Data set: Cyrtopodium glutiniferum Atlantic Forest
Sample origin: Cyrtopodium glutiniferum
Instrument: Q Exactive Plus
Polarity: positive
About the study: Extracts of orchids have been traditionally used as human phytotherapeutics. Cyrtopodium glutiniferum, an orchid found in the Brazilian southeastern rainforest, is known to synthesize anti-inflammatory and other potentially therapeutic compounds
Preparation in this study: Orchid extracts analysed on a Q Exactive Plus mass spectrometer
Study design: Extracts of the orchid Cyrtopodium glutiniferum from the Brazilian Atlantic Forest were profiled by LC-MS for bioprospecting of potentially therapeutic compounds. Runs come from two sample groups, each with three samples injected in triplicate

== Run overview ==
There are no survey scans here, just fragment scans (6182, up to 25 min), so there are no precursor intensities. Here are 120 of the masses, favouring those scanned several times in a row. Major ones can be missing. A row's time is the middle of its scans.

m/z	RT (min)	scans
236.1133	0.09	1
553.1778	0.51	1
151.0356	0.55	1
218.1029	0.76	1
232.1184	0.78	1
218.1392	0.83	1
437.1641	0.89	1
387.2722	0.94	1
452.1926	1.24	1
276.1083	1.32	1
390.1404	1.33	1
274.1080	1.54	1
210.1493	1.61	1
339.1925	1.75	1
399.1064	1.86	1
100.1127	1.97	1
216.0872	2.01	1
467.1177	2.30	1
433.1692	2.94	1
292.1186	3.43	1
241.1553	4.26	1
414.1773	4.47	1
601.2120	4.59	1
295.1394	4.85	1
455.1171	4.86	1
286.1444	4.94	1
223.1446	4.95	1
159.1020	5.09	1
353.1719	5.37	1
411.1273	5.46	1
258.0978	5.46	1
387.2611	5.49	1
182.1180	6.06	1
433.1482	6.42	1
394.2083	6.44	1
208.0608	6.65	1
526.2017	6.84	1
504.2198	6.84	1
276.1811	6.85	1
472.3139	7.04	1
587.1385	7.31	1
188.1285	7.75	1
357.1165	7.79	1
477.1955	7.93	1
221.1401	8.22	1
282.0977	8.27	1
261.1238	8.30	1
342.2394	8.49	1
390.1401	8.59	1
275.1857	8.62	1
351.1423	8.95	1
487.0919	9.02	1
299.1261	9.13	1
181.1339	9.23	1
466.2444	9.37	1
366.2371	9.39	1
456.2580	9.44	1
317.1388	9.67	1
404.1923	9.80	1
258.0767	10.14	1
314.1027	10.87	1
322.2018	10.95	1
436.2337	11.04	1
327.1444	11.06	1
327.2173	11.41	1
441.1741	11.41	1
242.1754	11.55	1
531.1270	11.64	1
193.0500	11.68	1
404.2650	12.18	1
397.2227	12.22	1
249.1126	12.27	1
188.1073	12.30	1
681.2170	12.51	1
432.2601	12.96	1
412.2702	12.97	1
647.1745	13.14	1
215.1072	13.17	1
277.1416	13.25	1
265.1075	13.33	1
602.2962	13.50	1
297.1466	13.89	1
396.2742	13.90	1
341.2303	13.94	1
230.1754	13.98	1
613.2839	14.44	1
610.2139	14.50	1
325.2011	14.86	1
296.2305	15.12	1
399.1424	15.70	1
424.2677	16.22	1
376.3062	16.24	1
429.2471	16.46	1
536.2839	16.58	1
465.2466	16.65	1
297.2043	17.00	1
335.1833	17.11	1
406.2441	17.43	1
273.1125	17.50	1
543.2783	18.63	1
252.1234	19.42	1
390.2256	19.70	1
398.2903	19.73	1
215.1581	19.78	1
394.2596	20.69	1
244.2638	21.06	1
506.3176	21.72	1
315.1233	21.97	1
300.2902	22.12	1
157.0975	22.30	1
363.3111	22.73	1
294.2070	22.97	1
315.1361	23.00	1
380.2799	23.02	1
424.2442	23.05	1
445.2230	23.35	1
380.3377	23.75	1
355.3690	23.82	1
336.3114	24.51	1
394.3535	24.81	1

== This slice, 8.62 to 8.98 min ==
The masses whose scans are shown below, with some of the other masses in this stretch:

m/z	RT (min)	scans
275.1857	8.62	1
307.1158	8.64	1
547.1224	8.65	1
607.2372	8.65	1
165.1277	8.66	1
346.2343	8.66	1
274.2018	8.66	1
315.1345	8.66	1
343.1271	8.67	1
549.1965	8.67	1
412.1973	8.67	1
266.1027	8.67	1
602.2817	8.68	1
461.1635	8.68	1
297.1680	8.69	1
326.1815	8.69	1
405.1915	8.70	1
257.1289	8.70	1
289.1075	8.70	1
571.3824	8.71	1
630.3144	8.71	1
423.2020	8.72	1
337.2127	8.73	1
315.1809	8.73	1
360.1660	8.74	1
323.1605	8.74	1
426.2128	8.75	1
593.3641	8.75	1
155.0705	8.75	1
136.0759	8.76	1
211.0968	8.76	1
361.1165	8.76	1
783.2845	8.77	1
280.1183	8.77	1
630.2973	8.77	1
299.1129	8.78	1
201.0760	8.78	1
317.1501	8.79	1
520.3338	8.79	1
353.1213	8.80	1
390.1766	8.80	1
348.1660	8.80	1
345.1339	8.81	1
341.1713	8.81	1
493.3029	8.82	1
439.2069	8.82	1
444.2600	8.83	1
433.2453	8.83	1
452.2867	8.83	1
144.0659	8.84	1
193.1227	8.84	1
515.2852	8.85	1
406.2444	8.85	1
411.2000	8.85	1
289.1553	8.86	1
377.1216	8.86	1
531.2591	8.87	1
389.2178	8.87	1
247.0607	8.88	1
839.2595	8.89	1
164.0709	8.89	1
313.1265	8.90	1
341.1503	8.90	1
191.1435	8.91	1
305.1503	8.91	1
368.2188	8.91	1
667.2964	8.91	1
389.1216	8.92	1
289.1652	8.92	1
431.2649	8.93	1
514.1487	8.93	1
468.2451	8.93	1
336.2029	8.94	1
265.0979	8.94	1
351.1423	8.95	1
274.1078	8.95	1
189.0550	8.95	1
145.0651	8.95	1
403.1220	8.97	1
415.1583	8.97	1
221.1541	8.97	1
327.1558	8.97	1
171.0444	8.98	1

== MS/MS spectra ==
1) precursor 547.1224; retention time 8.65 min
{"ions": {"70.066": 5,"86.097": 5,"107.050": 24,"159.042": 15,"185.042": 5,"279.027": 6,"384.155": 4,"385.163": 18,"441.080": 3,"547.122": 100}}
By mass alone: 107.050 C7H7O+, 86.097 C5H12N+, 70.066 C4H8N+. Often a marker: 86.097 (leucine or isoleucine immonium), 70.066 (proline immonium); isomers are possible. Formula: undetermined. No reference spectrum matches.

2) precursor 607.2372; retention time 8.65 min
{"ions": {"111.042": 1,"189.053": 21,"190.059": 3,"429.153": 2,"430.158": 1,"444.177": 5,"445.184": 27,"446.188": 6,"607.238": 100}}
C28H40NaO13+; most likely C28H40O13 as [M+Na]+. No structure assigned.
Possible structures for C28H40O13 [M+Na]+ (probability): COc1cc(CC(CO)C(CO)Cc2cc(OC)c(OC3OC(CO)C(O)C(O)C3O)c(OC)c2)cc(OC)c1O, p=0.45; COCC(Cc1cc(OC)c(O)c(OC)c1)C(COC1OC(CO)C(O)C(O)C1O)Cc1cc(O)c(O)c(OC)c1, p=0.04; COc1cc(CC(CO)C(COC2OC(CO)C(O)C(O)C2O)Cc2cc(OC)c(O)c(OC)c2)cc(OC)c1O, p=0.03; something else, p=0.48
Peak formulas, by exact mass: 607.238 = C28H40NaO13+ (precursor); 445.184 = C22H30NaO8+; 444.177 = C22H29NaO8+•; 429.153 = C21H26NaO8+; 189.053 = C9H10NaO3+

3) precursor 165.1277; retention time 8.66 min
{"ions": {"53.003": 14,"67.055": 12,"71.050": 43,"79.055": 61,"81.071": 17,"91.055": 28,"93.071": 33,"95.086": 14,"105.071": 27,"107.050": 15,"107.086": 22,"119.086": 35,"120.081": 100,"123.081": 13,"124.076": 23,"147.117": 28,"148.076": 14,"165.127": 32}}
Mass differences fit H2O to 147.117, C3H6 to 123.081, C2H6O to 119.086. By mass alone: 123.081 C8H11O+, 120.081 C8H10N+, 119.086 C9H11+, 107.086 C8H11+, 107.050 C7H7O+, 105.071 C8H9+, 95.086 C7H11+, 93.071 C7H9+, 91.055 C7H7+, 81.071 C6H9+, 79.055 C6H7+, 71.050 C4H7O+, 67.055 C5H7+. Often a marker: 120.081 (phenylalanine immonium), 91.055 (benzyl or tropylium); isomers are possible. Formula: undetermined. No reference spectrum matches.

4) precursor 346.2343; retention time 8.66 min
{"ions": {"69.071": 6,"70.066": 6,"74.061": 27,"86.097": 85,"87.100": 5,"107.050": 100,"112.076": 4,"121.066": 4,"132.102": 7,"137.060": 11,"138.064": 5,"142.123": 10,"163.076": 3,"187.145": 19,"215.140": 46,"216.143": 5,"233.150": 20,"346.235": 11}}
C16H32N3O5+; most likely C16H31N3O5 as [M+H]+. No structure assigned.
Peak formulas, by exact mass: 346.235 = C16H32N3O5+ (precursor); 233.150 = C10H21N2O4+; 215.140 = C10H19N2O3+; 187.145 = C9H19N2O2+; 142.123 = C8H16NO+; 137.060 = C8H9O2+; 132.102 = C6H14NO2+; 112.076 = C6H10NO+; 107.050 = C7H7O+; 86.097 = C5H12N+; 74.061 = C3H8NO+; 70.066 = C4H8N+; 69.071 = C5H9+

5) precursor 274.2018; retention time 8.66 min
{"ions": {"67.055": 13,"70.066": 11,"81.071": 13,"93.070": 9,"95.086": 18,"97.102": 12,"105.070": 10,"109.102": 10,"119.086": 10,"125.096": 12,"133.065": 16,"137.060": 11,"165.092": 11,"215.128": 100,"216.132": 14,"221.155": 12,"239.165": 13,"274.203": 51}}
C14H28NO4+; most likely C14H24O4 as [M+NH4]+. No structure assigned.
Peak formulas, by exact mass: 274.203 = C14H28NO4+ (precursor); 239.165 = C14H23O3+; 221.155 = C14H21O2+; 215.128 = C11H19O4+; 137.060 = C8H9O2+; 133.065 = C9H9O+; 125.096 = C8H13O+; 119.086 = C9H11+; 109.102 = C8H13+; 105.070 = C8H9+; 97.102 = C7H13+; 95.086 = C7H11+; 93.070 = C7H9+; 81.071 = C6H9+; 67.055 = C5H7+

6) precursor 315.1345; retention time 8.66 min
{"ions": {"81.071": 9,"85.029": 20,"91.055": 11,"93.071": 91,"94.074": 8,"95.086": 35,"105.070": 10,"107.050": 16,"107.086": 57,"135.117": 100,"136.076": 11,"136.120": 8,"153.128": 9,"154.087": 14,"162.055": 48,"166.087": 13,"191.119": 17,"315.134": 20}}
Tentative composition C17H19N2O4+.
Peak formulas, by exact mass: 315.134 = C17H19N2O4+ (precursor); 191.119 = C11H15N2O+; 166.087 = C9H12NO2+; 162.055 = C9H8NO2+; 154.087 = C8H12NO2+; 136.076 = C8H10NO+; 135.117 = C10H15+; 107.086 = C8H11+; 107.050 = C7H7O+; 105.070 = C8H9+; 95.086 = C7H11+; 93.071 = C7H9+; 91.055 = C7H7+; 85.029 = C4H5O2+; 81.071 = C6H9+

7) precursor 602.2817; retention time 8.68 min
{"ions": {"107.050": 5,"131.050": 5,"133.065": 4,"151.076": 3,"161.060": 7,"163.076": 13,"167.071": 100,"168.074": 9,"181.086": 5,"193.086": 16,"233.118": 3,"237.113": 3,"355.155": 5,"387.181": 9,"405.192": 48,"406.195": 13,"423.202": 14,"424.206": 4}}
Appears at about the same time as scan 2, and together they fit one molecule, C28H40O13, as [M+Na]+ there and [M+NH4]+ here. [M+NH4]+ of C28H40O13; a weak lead is COc1cc(CC(CO)C(COC2OC(CO)C(O)C(O)C2O)Cc2cc(OC)c(O)c(OC)c2)cc(OC)c1O or something close to it. Likely class: Lignan glycosides.
Possible structures for C28H40O13 [M+NH4]+ (probability): COc1cc(CC(CO)C(COC2OC(CO)C(O)C(O)C2O)Cc2cc(OC)c(O)c(OC)c2)cc(OC)c1O, p=0.23; COCC(Cc1cc(OC)c(O)c(OC)c1)C(COC1OC(CO)C(O)C(O)C1O)Cc1cc(O)c(O)c(OC)c1, p=0.04; COc1cc(CC(CO)C(CO)Cc2cc(OC)c(OC3OC(CO)C(O)C(O)C3O)c(OC)c2)cc(OC)c1O, p=0.03; something else, p=0.70
Peak formulas, by exact mass: 423.202 = C22H31O8+; 405.192 = C22H29O7+; 193.086 = C11H13O3+; 181.086 = C10H13O3+; 167.071 = C9H11O3+; 163.076 = C10H11O2+; 161.060 = C10H9O2+; 131.050 = C9H7O+; 107.050 = C7H7O+

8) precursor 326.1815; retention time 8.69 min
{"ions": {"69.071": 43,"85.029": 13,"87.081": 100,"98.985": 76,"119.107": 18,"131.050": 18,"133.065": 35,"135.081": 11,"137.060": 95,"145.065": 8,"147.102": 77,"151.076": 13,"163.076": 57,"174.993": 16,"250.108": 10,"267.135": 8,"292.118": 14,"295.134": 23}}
C13H28NO8+; most likely C13H24O8 as [M+NH4]+. No structure assigned.
Peak formulas, by exact mass: 163.076 = C10H11O2+; 151.076 = C9H11O2+; 147.102 = C7H15O3+; 145.065 = C10H9O+; 137.060 = C8H9O2+; 135.081 = C9H11O+; 133.065 = C9H9O+; 131.050 = C9H7O+; 119.107 = C6H15O2+; 87.081 = C5H11O+; 85.029 = C4H5O2+; 69.071 = C5H9+

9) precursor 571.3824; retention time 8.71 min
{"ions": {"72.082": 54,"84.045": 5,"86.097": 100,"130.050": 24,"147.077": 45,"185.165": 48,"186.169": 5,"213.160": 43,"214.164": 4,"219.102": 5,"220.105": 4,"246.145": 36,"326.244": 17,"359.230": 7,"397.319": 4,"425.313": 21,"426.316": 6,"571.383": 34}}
C27H51N6O7+; most likely C27H50N6O7 as [M+H]+. No structure assigned.
Peak formulas, by exact mass: 571.383 = C27H51N6O7+ (precursor); 425.313 = C22H41N4O4+; 397.319 = C21H41N4O3+; 359.230 = C16H31N4O5+; 326.244 = C15H30N6O2+•; 246.145 = C10H20N3O4+; 220.105 = C6H14N5O4+; 219.102 = C13H15O3+; 213.160 = C11H21N2O2+; 185.165 = C10H21N2O+; 147.077 = C5H11N2O3+; 130.050 = C5H8NO3+; 86.097 = C5H12N+; 84.045 = C4H6NO+; 72.082 = C4H10N+

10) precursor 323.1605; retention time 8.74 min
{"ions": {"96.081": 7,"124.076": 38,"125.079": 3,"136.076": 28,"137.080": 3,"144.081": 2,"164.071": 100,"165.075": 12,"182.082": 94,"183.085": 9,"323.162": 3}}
Tentative composition C16H23N2O5+.
Peak formulas, by exact mass: 323.162 = C16H23N2O5+ (precursor); 182.082 = C9H12NO3+; 164.071 = C9H10NO2+; 136.076 = C8H10NO+; 124.076 = C7H10NO+; 96.081 = C6H10N+

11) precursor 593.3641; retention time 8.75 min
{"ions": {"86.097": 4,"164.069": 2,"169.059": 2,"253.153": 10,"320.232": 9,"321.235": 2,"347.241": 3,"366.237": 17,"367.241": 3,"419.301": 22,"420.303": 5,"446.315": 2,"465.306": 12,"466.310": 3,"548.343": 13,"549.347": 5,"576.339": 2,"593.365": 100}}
Appears at about the same time as scan 9, and together they fit one molecule, C27H50N6O7, as [M+H]+ there and [M+Na]+ here. So this ion is probably C27H50N6NaO7+.
Peak formulas, by exact mass: 593.365 = C27H50N6NaO7+ (precursor); 576.339 = C27H47N5NaO7+; 548.343 = C26H47N5NaO6+; 347.241 = C14H31N6O4+; 253.153 = C11H22N2NaO3+; 169.059 = C5H10N2NaO3+; 164.069 = C7H11NNaO2+; 86.097 = C5H12N+

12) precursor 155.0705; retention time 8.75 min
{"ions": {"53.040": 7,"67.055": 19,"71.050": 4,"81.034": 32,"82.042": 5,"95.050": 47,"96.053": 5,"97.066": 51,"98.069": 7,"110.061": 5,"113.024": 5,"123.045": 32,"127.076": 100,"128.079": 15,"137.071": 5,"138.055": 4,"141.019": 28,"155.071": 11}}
Composition C8H11O3+; not identified further.
Peak formulas, by exact mass: 155.071 = C8H11O3+ (precursor); 127.076 = C7H11O2+; 123.045 = C7H7O2+; 113.024 = C5H5O3+; 97.066 = C6H9O+; 95.050 = C6H7O+; 81.034 = C5H5O+; 71.050 = C4H7O+; 67.055 = C5H7+; 53.040 = C4H5+

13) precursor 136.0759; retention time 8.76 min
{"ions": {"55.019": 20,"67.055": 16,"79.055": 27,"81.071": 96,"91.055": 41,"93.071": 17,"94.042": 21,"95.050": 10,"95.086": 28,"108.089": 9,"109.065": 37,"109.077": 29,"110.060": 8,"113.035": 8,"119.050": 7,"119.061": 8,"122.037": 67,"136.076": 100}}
Composition C8H10NO+; not identified further.
Peak formulas, by exact mass: 136.076 = C8H10NO+ (precursor); 119.050 = C8H7O+; 110.060 = C6H8NO+; 109.065 = C7H9O+; 95.050 = C6H7O+; 94.042 = C6H6O+•; 93.071 = C7H9+; 91.055 = C7H7+; 81.071 = C6H9+; 79.055 = C6H7+; 67.055 = C5H7+; 55.019 = C3H3O+

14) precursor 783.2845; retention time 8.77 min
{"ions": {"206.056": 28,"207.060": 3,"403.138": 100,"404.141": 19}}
Composition C38H48NaO16+; not identified further.
Peak formulas, by exact mass: 403.138 = C19H24NaO8+; 206.056 = C9H11NaO4+•

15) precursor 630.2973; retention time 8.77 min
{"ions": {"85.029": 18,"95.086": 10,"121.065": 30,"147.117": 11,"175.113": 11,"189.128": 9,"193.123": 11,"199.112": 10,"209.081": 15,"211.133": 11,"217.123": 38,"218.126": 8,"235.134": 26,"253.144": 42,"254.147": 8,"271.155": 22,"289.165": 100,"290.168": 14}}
C26H48NO16+; most likely C26H44O16 as [M+NH4]+. No structure assigned.
Possible structures for C26H44O16 [M+NH4]+ (probability): CC(CC=CCC(C)C(CC(=O)O)OC1OC(CO)C(O)C(O)C1O)C(CC(=O)O)OC1OC(CO)C(O)C(O)C1O, p=0.17; something else, p=0.83
Peak formulas, by exact mass: 289.165 = C14H25O6+; 271.155 = C14H23O5+; 253.144 = C14H21O4+; 235.134 = C14H19O3+; 217.123 = C14H17O2+; 211.133 = C12H19O3+; 209.081 = C11H13O4+; 199.112 = C14H15O+; 193.123 = C12H17O2+; 189.128 = C13H17O+; 175.113 = C12H15O+; 147.117 = C11H15+; 121.065 = C8H9O+; 95.086 = C7H11+; 85.029 = C4H5O2+

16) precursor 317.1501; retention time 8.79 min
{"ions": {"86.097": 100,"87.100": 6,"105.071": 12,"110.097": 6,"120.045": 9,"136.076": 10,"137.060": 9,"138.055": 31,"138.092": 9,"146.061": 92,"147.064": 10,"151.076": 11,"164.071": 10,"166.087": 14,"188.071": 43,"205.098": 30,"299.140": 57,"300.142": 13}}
C17H21N2O4+; most likely C17H20N2O4 as [M+H]+. No structure assigned.
Peak formulas, by exact mass: 299.140 = C17H19N2O3+; 205.098 = C11H13N2O2+; 188.071 = C11H10NO2+; 166.087 = C9H12NO2+; 164.071 = C9H10NO2+; 151.076 = C9H11O2+; 146.061 = C9H8NO+; 138.092 = C8H12NO+; 138.055 = C7H8NO2+; 137.060 = C8H9O2+; 136.076 = C8H10NO+; 120.045 = C7H6NO+; 110.097 = C7H12N+; 105.071 = C8H9+; 86.097 = C5H12N+

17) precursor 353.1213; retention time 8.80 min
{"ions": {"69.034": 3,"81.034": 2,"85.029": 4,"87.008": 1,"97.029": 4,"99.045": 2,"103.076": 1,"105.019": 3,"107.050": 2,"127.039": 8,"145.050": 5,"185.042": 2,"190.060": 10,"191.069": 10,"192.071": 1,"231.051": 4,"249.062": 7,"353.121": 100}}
C15H22NaO8+; most likely C15H22O8 as [M+Na]+. No structure assigned.
Peak formulas, by exact mass: 353.121 = C15H22NaO8+ (precursor); 249.062 = C9H13O8+; 231.051 = C9H11O7+; 191.069 = C9H12NaO3+; 190.060 = C9H11NaO3+•; 185.042 = C6H10NaO5+; 145.050 = C6H9O4+; 127.039 = C6H7O3+; 107.050 = C7H7O+; 105.019 = C3H5O4+; 103.076 = C5H11O2+; 99.045 = C5H7O2+; 97.029 = C5H5O2+; 87.008 = C3H3O3+; 85.029 = C4H5O2+; 81.034 = C5H5O+; 69.034 = C4H5O+

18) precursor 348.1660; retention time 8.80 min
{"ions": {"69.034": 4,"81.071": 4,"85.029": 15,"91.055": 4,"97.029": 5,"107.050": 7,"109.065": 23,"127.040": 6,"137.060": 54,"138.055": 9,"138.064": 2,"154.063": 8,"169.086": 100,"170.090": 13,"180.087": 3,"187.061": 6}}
Appears at about the same time as scan 17, and the two masses fit one molecule, C15H22O8, as [M+Na]+ there and [M+NH4]+ here. [M+NH4]+ of C15H22O8; a weak lead is COc1cc(C)cc(OC)c1OC1OC(CO)C(O)C(O)C1O or something close to it.
Possible structures for C15H22O8 [M+NH4]+ (probability): COc1cc(C)cc(OC)c1OC1OC(CO)C(O)C(O)C1O, p=0.14; something else, p=0.86
Peak formulas, by exact mass: 187.061 = C8H11O5+; 169.086 = C9H13O3+; 137.060 = C8H9O2+; 127.040 = C6H7O3+; 109.065 = C7H9O+; 107.050 = C7H7O+; 97.029 = C5H5O2+; 85.029 = C4H5O2+; 81.071 = C6H9+

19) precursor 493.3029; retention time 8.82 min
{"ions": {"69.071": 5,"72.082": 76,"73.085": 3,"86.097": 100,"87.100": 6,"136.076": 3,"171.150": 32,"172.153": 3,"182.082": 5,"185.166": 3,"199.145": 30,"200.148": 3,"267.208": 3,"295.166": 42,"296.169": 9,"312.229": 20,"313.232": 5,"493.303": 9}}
C25H41N4O6+; most likely C25H40N4O6 as [M+H]+. No structure assigned. Likely class: Polypeptides.
Possible structures for C25H40N4O6 [M+H]+ (probability): CCC(C)C(NC(=O)C(NC(=O)C(N)C(C)C)C(C)C)C(=O)NC(Cc1ccc(O)cc1)C(=O)O (in silico), p=0.13; CC(C)CC(NC(=O)C(NC(=O)C(N)C(C)C)C(C)C)C(=O)NC(Cc1ccc(O)cc1)C(=O)O (in silico), p=0.04; something else, p=0.83
Peak formulas, by exact mass: 493.303 = C25H41N4O6+ (precursor); 312.229 = C16H30N3O3+; 295.166 = C15H23N2O4+; 199.145 = C10H19N2O2+; 182.082 = C9H12NO3+; 171.150 = C9H19N2O+; 86.097 = C5H12N+; 72.082 = C4H10N+; 69.071 = C5H9+

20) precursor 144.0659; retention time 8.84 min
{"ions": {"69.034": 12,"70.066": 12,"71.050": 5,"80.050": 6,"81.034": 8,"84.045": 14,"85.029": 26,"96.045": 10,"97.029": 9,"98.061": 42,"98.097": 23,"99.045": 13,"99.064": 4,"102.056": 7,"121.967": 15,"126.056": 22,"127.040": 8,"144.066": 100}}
Composition C6H10NO3+; not identified further.
Peak formulas, by exact mass: 144.066 = C6H10NO3+ (precursor); 127.040 = C6H7O3+; 126.056 = C6H8NO2+; 102.056 = C4H8NO2+; 99.045 = C5H7O2+; 98.061 = C5H8NO+; 97.029 = C5H5O2+; 96.045 = C5H6NO+; 85.029 = C4H5O2+; 84.045 = C4H6NO+; 81.034 = C5H5O+; 80.050 = C5H6N+; 71.050 = C4H7O+; 70.066 = C4H8N+; 69.034 = C4H5O+

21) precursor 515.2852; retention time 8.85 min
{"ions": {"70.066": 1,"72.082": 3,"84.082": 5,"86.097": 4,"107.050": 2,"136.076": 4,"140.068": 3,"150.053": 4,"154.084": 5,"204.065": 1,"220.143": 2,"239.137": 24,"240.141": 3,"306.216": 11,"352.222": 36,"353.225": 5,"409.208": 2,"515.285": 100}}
Elutes with scan 19, and together they fit one molecule, C25H40N4O6, as [M+H]+ there and [M+Na]+ here. The ion is then C25H40N4NaO6+.
Peak formulas, by exact mass: 515.285 = C25H40N4NaO6+ (precursor); 409.208 = C17H30N4NaO6+; 352.222 = C16H31N3NaO4+; 306.216 = C15H29N3NaO2+; 239.137 = C10H20N2NaO3+; 220.143 = C10H19N3NaO+; 150.053 = C6H9NNaO2+; 140.068 = C5H11NNaO2+; 136.076 = C8H10NO+; 107.050 = C7H7O+; 86.097 = C5H12N+; 84.082 = C5H10N+; 72.082 = C4H10N+

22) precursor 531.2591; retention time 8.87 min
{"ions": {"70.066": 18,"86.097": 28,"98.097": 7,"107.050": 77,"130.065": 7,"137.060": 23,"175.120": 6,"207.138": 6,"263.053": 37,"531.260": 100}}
Comes out with scan 19, and the two masses fit one molecule, C25H40N4O6, as [M+H]+ there and [M+K]+ here. So this ion is probably C25H40KN4O6+.
Peak formulas, by exact mass: 531.260 = C25H40KN4O6+ (precursor); 175.120 = C6H15N4O2+; 137.060 = C8H9O2+; 130.065 = C9H8N+; 107.050 = C7H7O+; 98.097 = C6H12N+; 86.097 = C5H12N+; 70.066 = C4H8N+

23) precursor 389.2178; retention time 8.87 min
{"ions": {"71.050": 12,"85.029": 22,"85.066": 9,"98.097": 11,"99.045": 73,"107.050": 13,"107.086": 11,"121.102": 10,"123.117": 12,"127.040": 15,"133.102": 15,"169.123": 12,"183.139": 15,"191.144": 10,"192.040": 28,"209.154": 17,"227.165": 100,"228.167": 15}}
C19H33O8+; most likely C19H32O8 as [M+H]+. No structure assigned.
Peak formulas, by exact mass: 227.165 = C13H23O3+; 209.154 = C13H21O2+; 191.144 = C13H19O+; 183.139 = C11H19O2+; 169.123 = C10H17O2+; 133.102 = C10H13+; 127.040 = C6H7O3+; 123.117 = C9H15+; 121.102 = C9H13+; 107.086 = C8H11+; 107.050 = C7H7O+; 99.045 = C5H7O2+; 85.066 = C5H9O+; 85.029 = C4H5O2+; 71.050 = C4H7O+

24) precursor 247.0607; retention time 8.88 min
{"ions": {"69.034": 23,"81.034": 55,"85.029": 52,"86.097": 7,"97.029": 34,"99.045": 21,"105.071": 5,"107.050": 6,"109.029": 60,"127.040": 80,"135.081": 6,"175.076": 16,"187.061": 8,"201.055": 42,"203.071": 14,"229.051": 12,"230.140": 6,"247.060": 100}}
Composition C13H11O5+; not identified further.
Peak formulas, by exact mass: 247.060 = C13H11O5+ (precursor); 229.051 = C13H9O4+; 203.071 = C12H11O3+; 201.055 = C12H9O3+; 175.076 = C11H11O2+; 127.040 = C6H7O3+; 109.029 = C6H5O2+; 107.050 = C7H7O+; 99.045 = C5H7O2+; 97.029 = C5H5O2+; 85.029 = C4H5O2+; 81.034 = C5H5O+; 69.034 = C4H5O+

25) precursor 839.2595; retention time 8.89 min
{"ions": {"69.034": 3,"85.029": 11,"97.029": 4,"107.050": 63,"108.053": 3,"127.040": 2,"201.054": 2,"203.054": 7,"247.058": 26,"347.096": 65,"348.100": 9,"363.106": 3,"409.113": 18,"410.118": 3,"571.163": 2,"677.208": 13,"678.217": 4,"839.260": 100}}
C36H48NaO21+; most likely C36H48O21 as [M+Na]+. No structure assigned. Likely class: Organooxygen compounds.
Peak formulas, by exact mass: 839.260 = C36H48NaO21+ (precursor); 677.208 = C30H38NaO16+; 409.113 = C17H22NaO10+; 363.106 = C16H20NaO8+; 347.096 = C12H20NaO10+; 247.058 = C11H12NaO5+; 203.054 = C6H12NaO6+; 107.050 = C7H7O+; 97.029 = C5H5O2+; 85.029 = C4H5O2+; 69.034 = C4H5O+

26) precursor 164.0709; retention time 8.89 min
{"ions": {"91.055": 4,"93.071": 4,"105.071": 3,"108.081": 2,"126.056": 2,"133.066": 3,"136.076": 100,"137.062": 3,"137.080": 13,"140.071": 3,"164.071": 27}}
Composition C9H10NO2+; not identified further.
Peak formulas, by exact mass: 164.071 = C9H10NO2+ (precursor); 136.076 = C8H10NO+

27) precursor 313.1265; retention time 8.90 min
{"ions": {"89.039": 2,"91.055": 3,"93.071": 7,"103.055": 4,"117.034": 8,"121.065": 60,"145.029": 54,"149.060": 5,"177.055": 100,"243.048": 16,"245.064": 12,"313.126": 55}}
C13H22NaO7+; most likely C13H22O7 as [M+Na]+. No structure assigned. Another ion of the same compound would help confirm this.
Peak formulas, by exact mass: 313.126 = C13H22NaO7+ (precursor); 245.064 = C8H14NaO7+; 243.048 = C8H12NaO7+; 177.055 = C10H9O3+; 149.060 = C9H9O2+; 145.029 = C9H5O2+; 121.065 = C8H9O+; 117.034 = C8H5O+; 93.071 = C7H9+

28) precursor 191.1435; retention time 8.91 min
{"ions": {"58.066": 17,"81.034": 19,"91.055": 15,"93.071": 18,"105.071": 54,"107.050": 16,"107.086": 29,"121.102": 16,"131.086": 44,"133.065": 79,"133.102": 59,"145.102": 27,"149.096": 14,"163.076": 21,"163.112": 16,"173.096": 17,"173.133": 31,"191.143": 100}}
Composition C13H19O+; not identified further.
Peak formulas, by exact mass: 191.143 = C13H19O+ (precursor); 173.133 = C13H17+; 163.112 = C11H15O+; 149.096 = C10H13O+; 145.102 = C11H13+; 133.102 = C10H13+; 133.065 = C9H9O+; 131.086 = C10H11+; 121.102 = C9H13+; 107.086 = C8H11+; 107.050 = C7H7O+; 105.071 = C8H9+; 93.071 = C7H9+; 91.055 = C7H7+; 81.034 = C5H5O+

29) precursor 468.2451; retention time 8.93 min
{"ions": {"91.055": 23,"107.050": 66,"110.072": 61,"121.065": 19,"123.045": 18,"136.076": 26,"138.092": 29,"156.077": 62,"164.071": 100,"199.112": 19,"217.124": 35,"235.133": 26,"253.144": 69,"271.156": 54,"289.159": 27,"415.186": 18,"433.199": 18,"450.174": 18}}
Composition C20H38NO11+; not identified further.
Peak formulas, by exact mass: 271.156 = C14H23O5+; 253.144 = C14H21O4+; 217.124 = C14H17O2+; 199.112 = C14H15O+; 164.071 = C9H10NO2+; 123.045 = C7H7O2+; 121.065 = C8H9O+; 107.050 = C7H7O+; 91.055 = C7H7+

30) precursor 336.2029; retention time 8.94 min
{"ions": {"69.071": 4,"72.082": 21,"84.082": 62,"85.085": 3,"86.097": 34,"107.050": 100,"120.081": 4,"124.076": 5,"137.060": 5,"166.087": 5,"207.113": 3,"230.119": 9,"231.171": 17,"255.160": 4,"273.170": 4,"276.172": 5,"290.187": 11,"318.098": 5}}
By mass alone: 124.076 C7H10NO+, 107.050 C7H7O+, 86.097 C5H12N+, 84.082 C5H10N+, 72.082 C4H10N+. Often a marker: 86.097 (leucine or isoleucine immonium), 84.082 (lysine or pipecolate immonium); isomers are possible. Ranked ion formulas (unconfirmed): C15H30NO7+ 0.31. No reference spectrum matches.

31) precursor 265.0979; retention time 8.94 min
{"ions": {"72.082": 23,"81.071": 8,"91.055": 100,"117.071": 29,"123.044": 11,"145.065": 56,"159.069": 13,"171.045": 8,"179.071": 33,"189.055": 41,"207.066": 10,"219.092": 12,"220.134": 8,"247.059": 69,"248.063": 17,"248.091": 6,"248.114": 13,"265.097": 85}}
Tentative composition C16H13N2O2+.

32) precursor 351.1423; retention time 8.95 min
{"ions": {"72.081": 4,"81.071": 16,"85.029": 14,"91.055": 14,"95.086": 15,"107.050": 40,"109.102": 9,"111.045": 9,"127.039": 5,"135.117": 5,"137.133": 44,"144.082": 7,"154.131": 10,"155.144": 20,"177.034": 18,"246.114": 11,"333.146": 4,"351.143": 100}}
Tentative composition C16H24NaO7+.
Peak formulas, by exact mass: 351.143 = C16H24NaO7+ (precursor); 155.144 = C10H19O+; 137.133 = C10H17+; 135.117 = C10H15+; 127.039 = C6H7O3+; 111.045 = C6H7O2+; 109.102 = C8H13+; 107.050 = C7H7O+; 95.086 = C7H11+; 91.055 = C7H7+; 85.029 = C4H5O2+; 81.071 = C6H9+

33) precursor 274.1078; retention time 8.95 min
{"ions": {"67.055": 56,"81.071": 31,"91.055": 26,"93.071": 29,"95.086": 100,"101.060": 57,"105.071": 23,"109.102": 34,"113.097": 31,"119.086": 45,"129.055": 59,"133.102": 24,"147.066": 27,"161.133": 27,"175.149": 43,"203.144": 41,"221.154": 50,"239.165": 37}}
Tentative composition C15H16NO4+.
Peak formulas, by exact mass: 147.066 = C6H11O4+; 133.102 = C10H13+; 129.055 = C6H9O3+; 119.086 = C9H11+; 105.071 = C8H9+; 101.060 = C5H9O2+; 95.086 = C7H11+; 93.071 = C7H9+; 91.055 = C7H7+; 81.071 = C6H9+; 67.055 = C5H7+

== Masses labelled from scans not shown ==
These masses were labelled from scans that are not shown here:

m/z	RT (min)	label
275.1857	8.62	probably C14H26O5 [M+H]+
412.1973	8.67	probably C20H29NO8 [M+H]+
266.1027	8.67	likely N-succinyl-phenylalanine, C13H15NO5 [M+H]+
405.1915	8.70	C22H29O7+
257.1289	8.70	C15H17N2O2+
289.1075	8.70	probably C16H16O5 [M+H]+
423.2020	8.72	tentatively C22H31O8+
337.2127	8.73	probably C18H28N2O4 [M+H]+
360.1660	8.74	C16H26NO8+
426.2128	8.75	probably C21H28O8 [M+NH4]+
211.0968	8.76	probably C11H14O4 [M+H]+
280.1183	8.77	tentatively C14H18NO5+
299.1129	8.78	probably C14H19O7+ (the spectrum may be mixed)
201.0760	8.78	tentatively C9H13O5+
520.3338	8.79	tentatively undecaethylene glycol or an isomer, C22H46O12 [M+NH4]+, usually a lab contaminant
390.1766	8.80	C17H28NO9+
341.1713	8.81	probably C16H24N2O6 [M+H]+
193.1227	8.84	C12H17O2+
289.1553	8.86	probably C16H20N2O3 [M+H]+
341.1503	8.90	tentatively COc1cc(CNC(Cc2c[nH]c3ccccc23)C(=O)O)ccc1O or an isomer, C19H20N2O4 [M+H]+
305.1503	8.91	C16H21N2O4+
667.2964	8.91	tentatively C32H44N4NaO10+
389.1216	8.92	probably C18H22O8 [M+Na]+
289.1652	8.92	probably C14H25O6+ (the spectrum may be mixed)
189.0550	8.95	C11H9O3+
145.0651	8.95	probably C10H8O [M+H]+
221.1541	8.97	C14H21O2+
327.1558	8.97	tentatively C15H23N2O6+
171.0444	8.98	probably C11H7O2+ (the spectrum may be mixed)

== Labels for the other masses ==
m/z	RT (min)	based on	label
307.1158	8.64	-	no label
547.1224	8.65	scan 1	no label
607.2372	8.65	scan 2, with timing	probably [M+Na]+ of the molecule that gives 602.2817 (C28H40O13)
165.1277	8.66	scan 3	no label
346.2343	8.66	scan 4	probably C16H31N3O5 [M+H]+
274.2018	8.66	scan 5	probably C14H24O4 [M+NH4]+
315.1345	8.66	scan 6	tentatively C17H19N2O4+
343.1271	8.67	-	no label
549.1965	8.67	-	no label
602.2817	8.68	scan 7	tentatively COc1cc(CC(CO)C(COC2OC(CO)C(O)C(O)C2O)Cc2cc(OC)c(O)c(OC)c2)cc(OC)c1O or an isomer, C28H40O13 [M+NH4]+
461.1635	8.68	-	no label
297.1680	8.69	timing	probably [M+Na]+ of the molecule that gives 275.1857 (C14H26O5)
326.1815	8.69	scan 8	probably C13H24O8 [M+NH4]+
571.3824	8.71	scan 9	probably C27H50N6O7 [M+H]+
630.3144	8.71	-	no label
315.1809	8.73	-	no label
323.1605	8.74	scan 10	tentatively C16H23N2O5+
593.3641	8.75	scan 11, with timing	probably [M+Na]+ of the molecule that gives 571.3824 (C27H50N6O7)
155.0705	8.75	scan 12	C8H11O3+
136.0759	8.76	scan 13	C8H10NO+
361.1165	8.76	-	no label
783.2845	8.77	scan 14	C38H48NaO16+
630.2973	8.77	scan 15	probably C26H44O16 [M+NH4]+
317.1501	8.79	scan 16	probably C17H20N2O4 [M+H]+
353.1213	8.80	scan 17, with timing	probably [M+Na]+ of the molecule that gives 348.1660 (tentatively COc1cc(C)cc(OC)c1OC1OC(CO)C(O)C(O)C1O or an isomer)
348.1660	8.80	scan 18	tentatively COc1cc(C)cc(OC)c1OC1OC(CO)C(O)C(O)C1O or an isomer, C15H22O8 [M+NH4]+
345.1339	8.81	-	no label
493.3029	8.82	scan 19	probably C25H40N4O6 [M+H]+
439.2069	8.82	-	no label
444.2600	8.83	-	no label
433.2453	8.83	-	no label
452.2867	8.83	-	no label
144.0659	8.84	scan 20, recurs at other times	C6H10NO3+ (perhaps background, or a peak's tail)
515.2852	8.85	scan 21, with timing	probably [M+Na]+ of the molecule that gives 493.3029 (C25H40N4O6)
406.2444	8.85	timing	probably [M+NH4]+ of the molecule that gives 389.2178 (C19H32O8)
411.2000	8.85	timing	probably [M+Na]+ of the molecule that gives 389.2178 (C19H32O8)
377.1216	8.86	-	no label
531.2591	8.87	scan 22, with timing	probably [M+K]+ of the molecule that gives 493.3029 (C25H40N4O6)
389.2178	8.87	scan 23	probably C19H32O8 [M+H]+
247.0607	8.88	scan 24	C13H11O5+
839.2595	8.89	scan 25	probably C36H48O21 [M+Na]+
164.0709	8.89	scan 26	C9H10NO2+
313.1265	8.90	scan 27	probably C13H22O7 [M+Na]+
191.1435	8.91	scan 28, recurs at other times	C13H19O+ (perhaps background, or a peak's tail)
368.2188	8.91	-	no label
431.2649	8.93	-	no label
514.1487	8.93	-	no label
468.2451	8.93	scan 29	C20H38NO11+
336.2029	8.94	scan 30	no label
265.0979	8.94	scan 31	tentatively C16H13N2O2+
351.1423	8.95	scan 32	tentatively C16H24NaO7+
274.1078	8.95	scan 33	tentatively C15H16NO4+
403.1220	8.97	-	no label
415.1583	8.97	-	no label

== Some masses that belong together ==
- At 8.62 min, 2 masses probably come from one molecule, C14H26O5: 275.1857 [M+H]+ and 297.1680 [M+Na]+.
- At 8.68 min, 2 masses probably come from one molecule, tentatively COc1cc(CC(CO)C(COC2OC(CO)C(O)C(O)C2O)Cc2cc(OC)c(O)c(OC)c2)cc(OC)c1O or an isomer (C28H40O13): 602.2817 [M+NH4]+ and 607.2372 [M+Na]+.
- At 8.71 min, 2 masses probably come from one molecule, C27H50N6O7: 571.3824 [M+H]+ and 593.3641 [M+Na]+.
- At 8.80 min, 2 masses probably come from one molecule, tentatively COc1cc(C)cc(OC)c1OC1OC(CO)C(O)C(O)C1O or an isomer (C15H22O8): 348.1660 [M+NH4]+ and 353.1213 [M+Na]+.
- At 8.82 min, 3 masses probably come from one molecule, C25H40N4O6: 493.3029 [M+H]+, 515.2852 [M+Na]+ and 531.2591 [M+K]+.
- At 8.87 min, 3 masses probably come from one molecule, C19H32O8: 389.2178 [M+H]+, 411.2000 [M+Na]+ and 406.2444 [M+NH4]+.